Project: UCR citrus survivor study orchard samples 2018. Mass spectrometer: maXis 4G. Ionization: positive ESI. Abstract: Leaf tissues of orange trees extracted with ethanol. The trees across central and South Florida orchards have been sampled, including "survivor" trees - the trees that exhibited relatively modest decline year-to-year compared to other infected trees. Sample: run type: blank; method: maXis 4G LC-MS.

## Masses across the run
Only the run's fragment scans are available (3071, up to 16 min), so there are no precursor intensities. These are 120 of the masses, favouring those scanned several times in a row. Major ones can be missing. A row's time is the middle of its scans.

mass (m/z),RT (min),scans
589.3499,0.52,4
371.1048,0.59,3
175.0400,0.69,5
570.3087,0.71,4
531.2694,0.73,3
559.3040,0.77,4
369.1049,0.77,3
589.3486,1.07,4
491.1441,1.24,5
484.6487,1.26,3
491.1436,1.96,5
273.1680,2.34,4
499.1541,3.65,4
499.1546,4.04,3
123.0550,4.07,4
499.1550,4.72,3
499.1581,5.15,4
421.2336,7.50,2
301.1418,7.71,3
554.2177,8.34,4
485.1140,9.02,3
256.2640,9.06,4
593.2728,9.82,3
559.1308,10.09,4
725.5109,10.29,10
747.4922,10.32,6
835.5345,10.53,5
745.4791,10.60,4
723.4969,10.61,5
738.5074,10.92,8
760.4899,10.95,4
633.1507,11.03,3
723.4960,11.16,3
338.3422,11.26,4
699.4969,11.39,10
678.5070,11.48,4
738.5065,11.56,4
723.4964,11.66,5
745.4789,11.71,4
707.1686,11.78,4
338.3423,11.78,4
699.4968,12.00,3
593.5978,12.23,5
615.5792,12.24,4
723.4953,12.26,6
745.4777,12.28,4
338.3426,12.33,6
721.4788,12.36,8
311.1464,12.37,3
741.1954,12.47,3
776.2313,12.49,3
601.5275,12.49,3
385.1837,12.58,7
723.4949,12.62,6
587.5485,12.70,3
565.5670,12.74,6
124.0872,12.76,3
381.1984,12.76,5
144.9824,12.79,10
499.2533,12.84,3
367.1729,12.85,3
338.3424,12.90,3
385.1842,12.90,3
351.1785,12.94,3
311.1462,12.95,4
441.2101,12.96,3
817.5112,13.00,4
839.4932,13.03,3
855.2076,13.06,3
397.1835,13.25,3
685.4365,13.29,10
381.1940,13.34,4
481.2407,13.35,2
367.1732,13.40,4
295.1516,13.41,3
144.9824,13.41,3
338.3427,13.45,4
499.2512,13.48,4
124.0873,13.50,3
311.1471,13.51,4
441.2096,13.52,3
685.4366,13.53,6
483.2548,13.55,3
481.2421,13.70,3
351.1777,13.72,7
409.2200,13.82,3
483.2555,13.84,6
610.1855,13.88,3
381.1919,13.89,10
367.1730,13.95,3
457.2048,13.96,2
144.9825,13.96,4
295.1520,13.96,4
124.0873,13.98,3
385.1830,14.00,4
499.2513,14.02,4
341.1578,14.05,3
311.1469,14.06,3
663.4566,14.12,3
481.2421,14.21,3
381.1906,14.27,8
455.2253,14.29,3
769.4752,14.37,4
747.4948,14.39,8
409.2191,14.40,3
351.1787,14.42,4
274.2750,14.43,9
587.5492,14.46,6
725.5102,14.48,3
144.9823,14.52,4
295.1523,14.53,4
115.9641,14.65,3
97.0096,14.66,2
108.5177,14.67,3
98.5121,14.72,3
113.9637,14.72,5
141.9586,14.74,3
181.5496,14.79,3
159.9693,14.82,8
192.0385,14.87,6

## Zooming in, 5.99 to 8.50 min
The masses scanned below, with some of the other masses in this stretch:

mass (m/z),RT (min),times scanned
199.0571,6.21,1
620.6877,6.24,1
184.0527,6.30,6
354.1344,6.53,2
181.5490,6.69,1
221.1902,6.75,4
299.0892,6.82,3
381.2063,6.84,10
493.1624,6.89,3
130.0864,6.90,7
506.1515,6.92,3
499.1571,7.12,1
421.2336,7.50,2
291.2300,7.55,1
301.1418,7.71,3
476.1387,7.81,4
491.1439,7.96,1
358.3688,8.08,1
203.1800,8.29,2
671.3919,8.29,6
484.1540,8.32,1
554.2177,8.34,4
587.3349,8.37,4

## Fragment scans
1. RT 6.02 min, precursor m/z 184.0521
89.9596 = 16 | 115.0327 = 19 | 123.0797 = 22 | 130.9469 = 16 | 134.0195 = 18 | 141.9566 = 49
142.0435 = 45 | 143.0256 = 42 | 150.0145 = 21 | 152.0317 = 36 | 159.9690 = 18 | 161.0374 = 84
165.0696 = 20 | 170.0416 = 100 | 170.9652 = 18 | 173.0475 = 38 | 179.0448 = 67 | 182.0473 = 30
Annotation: No formula scored well. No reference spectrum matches.

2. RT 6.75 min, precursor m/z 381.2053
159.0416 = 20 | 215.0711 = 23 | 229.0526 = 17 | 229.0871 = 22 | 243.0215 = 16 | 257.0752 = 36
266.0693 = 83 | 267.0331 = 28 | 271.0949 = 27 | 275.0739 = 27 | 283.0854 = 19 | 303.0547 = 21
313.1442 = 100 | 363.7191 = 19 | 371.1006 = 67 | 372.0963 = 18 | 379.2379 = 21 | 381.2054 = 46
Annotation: Ion formula probably C22H30NaO4+. This scan alone may not settle the call. Some main peaks are unassigned, so the spectrum may be mixed.

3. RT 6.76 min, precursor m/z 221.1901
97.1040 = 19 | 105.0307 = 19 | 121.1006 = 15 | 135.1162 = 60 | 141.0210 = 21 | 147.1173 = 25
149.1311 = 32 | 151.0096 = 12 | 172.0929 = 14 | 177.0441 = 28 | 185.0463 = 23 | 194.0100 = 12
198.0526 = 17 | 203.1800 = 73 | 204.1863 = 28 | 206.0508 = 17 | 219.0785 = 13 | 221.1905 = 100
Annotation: Composition C15H25O+; not identified further.

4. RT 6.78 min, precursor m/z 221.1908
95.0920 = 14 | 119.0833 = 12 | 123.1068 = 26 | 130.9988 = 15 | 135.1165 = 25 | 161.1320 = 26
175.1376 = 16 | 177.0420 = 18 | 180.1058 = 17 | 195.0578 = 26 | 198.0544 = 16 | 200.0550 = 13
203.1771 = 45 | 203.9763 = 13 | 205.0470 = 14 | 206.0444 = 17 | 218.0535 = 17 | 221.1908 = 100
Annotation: Ion formula probably C15H25O+. Some main peaks are unassigned, so the spectrum may be mixed.

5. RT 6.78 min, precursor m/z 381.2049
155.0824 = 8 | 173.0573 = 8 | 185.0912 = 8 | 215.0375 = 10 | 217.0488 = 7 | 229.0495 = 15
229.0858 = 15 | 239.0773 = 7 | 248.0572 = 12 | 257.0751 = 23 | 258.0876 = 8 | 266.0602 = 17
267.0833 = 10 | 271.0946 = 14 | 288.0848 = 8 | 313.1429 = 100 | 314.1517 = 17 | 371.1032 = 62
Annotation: Ion formula probably C22H30NaO4+. This scan alone may not settle the call.

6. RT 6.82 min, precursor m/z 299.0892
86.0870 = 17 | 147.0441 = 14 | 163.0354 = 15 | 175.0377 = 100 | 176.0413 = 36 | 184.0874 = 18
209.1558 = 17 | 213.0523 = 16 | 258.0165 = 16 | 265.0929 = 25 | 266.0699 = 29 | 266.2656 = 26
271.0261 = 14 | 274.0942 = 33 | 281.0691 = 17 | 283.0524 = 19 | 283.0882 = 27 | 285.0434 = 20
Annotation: Ion formula probably C15H16NaO5+. Some main peaks are unassigned, so the spectrum may be mixed.

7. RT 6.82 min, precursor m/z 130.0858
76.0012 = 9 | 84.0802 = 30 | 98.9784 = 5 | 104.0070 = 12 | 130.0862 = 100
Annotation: Likely formula C6H11NO2 ([M+H]+, ion C6H12NO2+).
Peak formulas, by exact mass:
  84.0802 C5H10N+ loss of CH2O2
  130.0862 C6H12NO2+ precursor
Possible structures for C6H11NO2 [M+H]+ (probability):
  Pipecolic acid, O=C(O)C1CCCCN1, p=0.13
  something else, p=0.87

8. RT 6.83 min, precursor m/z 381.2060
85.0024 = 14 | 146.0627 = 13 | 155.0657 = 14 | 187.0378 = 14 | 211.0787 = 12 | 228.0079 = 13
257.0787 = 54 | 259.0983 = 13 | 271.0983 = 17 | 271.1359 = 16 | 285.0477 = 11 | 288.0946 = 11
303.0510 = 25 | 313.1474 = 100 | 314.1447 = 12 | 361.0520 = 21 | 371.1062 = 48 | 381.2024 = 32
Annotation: Ion formula probably C22H30NaO4+. This scan alone may not settle the call. Some main peaks are unassigned, so the spectrum may be mixed.

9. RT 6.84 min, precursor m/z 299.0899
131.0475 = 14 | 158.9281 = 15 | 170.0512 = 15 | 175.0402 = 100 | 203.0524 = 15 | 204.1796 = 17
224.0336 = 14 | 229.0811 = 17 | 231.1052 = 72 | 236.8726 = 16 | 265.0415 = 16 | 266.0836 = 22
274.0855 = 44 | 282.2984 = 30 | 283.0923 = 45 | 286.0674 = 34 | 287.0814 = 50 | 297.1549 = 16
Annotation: Ion formula probably C15H16NaO5+. This scan alone may not settle the call. Some main peaks are unassigned, so the spectrum may be mixed.

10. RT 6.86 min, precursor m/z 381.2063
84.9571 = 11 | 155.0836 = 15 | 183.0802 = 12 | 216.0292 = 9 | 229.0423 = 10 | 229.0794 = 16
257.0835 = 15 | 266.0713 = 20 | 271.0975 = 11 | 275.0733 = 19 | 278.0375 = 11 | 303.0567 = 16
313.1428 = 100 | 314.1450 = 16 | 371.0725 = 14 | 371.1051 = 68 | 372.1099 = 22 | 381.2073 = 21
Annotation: Ion formula probably C24H29O4+. Some main peaks are unassigned, so the spectrum may be mixed.

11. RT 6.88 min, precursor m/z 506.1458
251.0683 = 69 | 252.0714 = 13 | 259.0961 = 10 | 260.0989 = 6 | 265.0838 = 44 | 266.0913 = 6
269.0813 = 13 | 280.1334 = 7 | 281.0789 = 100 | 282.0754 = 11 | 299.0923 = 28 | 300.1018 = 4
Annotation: Candidate ion formulas, none certain: C22H29NNaO9S+ 0.15. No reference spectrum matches.

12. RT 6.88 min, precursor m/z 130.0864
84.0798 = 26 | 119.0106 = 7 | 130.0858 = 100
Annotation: Composition C6H12NO2+; not identified further. This scan alone may not settle the call.

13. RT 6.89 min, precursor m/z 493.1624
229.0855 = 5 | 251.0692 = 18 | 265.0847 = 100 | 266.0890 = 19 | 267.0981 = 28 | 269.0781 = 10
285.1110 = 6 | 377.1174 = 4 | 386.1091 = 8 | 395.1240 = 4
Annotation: Likely formula C29H26O6 ([M+Na]+, ion C29H26NaO6+).
Peak formulas, by exact mass:
  229.0855 C14H13O3+
  265.0847 C15H14NaO3+
  267.0981 C15H16NaO3+
  269.0781 C14H14NaO4+
  395.1240 C24H20NaO4+ loss of C5H6O2

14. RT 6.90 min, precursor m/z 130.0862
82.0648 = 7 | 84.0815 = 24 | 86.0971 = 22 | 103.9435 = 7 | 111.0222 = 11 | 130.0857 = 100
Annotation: Likely formula C6H11NO2 ([M+H]+, ion C6H12NO2+).
Peak formulas, by exact mass:
  82.0648 C5H8N+ loss of CH4O2
  84.0815 C5H10N+ loss of CH2O2
  86.0971 C5H12N+ loss of CO2
  130.0857 C6H12NO2+ precursor
Possible structures for C6H11NO2 [M+H]+ (probability):
  N-Methyl-L-proline, CN1CCCC1C(=O)O, p=0.18
  (1-methylpyrrolidin-2-yl) formate, CN1CCCC1OC=O, p=0.04
  something else, p=0.78

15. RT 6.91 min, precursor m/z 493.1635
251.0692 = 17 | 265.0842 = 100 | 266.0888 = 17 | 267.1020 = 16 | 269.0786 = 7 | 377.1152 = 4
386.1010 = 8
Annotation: Likely formula C29H26O6 ([M+Na]+, ion C29H26NaO6+). Likely class: Coumarins and derivatives.
Peak formulas, by exact mass:
  251.0692 C14H12NaO3+
  265.0842 C15H14NaO3+
  267.1020 C17H15O3+
  269.0786 C14H14NaO4+
  377.1152 C24H18NaO3+ loss of C5H8O3

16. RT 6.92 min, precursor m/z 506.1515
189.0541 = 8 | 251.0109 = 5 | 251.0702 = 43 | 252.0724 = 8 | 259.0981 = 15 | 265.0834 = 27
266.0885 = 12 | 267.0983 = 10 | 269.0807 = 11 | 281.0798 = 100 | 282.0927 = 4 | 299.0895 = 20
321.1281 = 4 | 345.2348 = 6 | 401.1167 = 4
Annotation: No formula scored well. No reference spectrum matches.

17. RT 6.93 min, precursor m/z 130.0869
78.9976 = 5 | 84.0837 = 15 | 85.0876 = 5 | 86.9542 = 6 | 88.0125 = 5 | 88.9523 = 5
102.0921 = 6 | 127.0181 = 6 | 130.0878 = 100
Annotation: Composition C6H12NO2+; not identified further. This scan alone may not settle the call.

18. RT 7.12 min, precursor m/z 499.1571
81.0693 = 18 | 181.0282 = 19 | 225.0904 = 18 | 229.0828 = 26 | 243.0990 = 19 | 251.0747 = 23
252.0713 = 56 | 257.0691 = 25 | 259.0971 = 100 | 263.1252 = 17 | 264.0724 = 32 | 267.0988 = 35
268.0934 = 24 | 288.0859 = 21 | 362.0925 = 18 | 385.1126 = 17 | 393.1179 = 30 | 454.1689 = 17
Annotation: Ion formula probably C24H28NaO10+.
Peak formulas, by exact mass:
  81.0693 C6H9+
  225.0904 C15H13O2+
  229.0828 C12H14NaO3+
  243.0990 C13H16NaO3+
  251.0747 C7H16NaO8+
  259.0971 C15H15O4+
  263.1252 C13H20NaO4+
  267.0988 C15H16NaO3+
  288.0859 C12H16O8+•

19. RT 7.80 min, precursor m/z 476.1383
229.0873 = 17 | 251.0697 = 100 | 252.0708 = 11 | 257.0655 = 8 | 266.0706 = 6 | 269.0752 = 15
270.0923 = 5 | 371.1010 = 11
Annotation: No formula scored well. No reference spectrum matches.

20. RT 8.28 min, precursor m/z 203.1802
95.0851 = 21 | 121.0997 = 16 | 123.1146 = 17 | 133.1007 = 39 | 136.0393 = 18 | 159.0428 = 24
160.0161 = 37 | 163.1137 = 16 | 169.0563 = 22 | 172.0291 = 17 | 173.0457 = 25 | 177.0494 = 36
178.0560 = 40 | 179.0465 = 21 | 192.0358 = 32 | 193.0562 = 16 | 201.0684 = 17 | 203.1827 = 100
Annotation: Low-mass fragments fit 133.1007 C10H13+, 95.0851 C7H11+. No formula scored well. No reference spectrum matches.

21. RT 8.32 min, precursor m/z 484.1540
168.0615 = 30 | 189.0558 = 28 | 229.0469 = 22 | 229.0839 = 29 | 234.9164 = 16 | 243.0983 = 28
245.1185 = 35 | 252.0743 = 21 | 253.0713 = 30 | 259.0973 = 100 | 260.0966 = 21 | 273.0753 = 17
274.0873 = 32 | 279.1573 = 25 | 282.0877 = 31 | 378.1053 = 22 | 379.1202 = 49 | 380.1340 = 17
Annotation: Candidate ion formulas, none certain: C24H26N3O6S+ 0.15. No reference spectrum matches.

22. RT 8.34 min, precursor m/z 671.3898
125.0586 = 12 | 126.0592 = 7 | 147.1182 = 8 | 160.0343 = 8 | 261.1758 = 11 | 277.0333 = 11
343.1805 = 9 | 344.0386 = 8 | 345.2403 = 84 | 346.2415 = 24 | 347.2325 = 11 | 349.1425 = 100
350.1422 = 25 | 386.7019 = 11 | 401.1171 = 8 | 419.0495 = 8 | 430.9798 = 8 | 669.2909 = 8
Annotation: [M+H]+ of C38H50N6O5; a weak lead is COc1ccc(C23CCC(CN(C(=O)C4CCC(OC(=O)N5CC(O)C5)CC4)c4cc(-c5cnn(C(C)C)c5)ccn4)(CC2)CC3)nc1C or something close to it. This scan alone may not settle the call.
Peak formulas, by exact mass:
  125.0586 C5H7N3O+•
  277.0333 C9H5N6O5+
  343.1805 C23H23N2O+
  347.2325 C20H31N2O3+

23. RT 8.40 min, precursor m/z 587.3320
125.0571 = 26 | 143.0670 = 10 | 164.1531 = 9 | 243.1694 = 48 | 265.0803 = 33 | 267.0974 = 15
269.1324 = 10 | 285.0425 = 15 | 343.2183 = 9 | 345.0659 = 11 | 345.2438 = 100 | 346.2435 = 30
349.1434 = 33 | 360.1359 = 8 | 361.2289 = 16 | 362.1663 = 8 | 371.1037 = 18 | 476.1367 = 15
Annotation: No formula scored well. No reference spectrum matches.

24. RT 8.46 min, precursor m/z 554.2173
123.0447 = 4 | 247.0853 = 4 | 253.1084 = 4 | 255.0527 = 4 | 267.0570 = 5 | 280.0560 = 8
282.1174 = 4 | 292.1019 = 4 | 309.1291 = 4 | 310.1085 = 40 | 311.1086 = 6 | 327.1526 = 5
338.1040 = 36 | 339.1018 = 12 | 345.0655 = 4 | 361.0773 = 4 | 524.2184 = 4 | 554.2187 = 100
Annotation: Low-mass fragments fit 123.0447 C7H7O2+. No formula scored well. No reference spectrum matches.

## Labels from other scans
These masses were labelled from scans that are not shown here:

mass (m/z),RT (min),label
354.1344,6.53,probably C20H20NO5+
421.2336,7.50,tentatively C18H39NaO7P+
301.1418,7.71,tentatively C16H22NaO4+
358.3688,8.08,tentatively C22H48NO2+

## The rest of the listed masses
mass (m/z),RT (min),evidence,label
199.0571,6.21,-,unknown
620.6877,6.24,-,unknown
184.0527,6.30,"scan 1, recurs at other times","unknown (perhaps background, or a peak's tail)"
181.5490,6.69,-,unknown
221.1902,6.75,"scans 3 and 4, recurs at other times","probably C15H25O+ (perhaps background, or a peak's tail)"
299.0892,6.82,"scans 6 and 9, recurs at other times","tentatively C15H16NaO5+ (the spectrum may be mixed) (perhaps background, or a peak's tail)"
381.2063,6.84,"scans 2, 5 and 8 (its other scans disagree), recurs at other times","tentatively C22H30NaO4+ (the spectrum may be mixed) (perhaps background, or a peak's tail)"
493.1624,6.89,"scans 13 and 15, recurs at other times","probably C29H26O6 [M+Na]+ (perhaps background, or a peak's tail)"
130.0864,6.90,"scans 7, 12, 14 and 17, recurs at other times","probably C6H11NO2 [M+H]+ (perhaps background, or a peak's tail)"
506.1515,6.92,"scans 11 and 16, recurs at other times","unknown (perhaps background, or a peak's tail)"
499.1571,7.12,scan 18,tentatively C24H28NaO10+
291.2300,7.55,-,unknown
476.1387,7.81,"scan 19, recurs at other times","unknown (perhaps background, or a peak's tail)"
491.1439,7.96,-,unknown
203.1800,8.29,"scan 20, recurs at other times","unknown (perhaps background, or a peak's tail)"
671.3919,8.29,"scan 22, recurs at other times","tentatively COc1ccc(C23CCC(CN(C(=O)C4CCC(OC(=O)N5CC(O)C5)CC4)c4cc(-c5cnn(C(C)C)c5)ccn4)(CC2)CC3)nc1C or an isomer, C38H50N6O5 [M+H]+ (perhaps background, or a peak's tail)"
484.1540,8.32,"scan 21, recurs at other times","unknown (perhaps background, or a peak's tail)"
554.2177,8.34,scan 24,unknown
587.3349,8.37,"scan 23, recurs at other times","unknown (perhaps background, or a peak's tail)"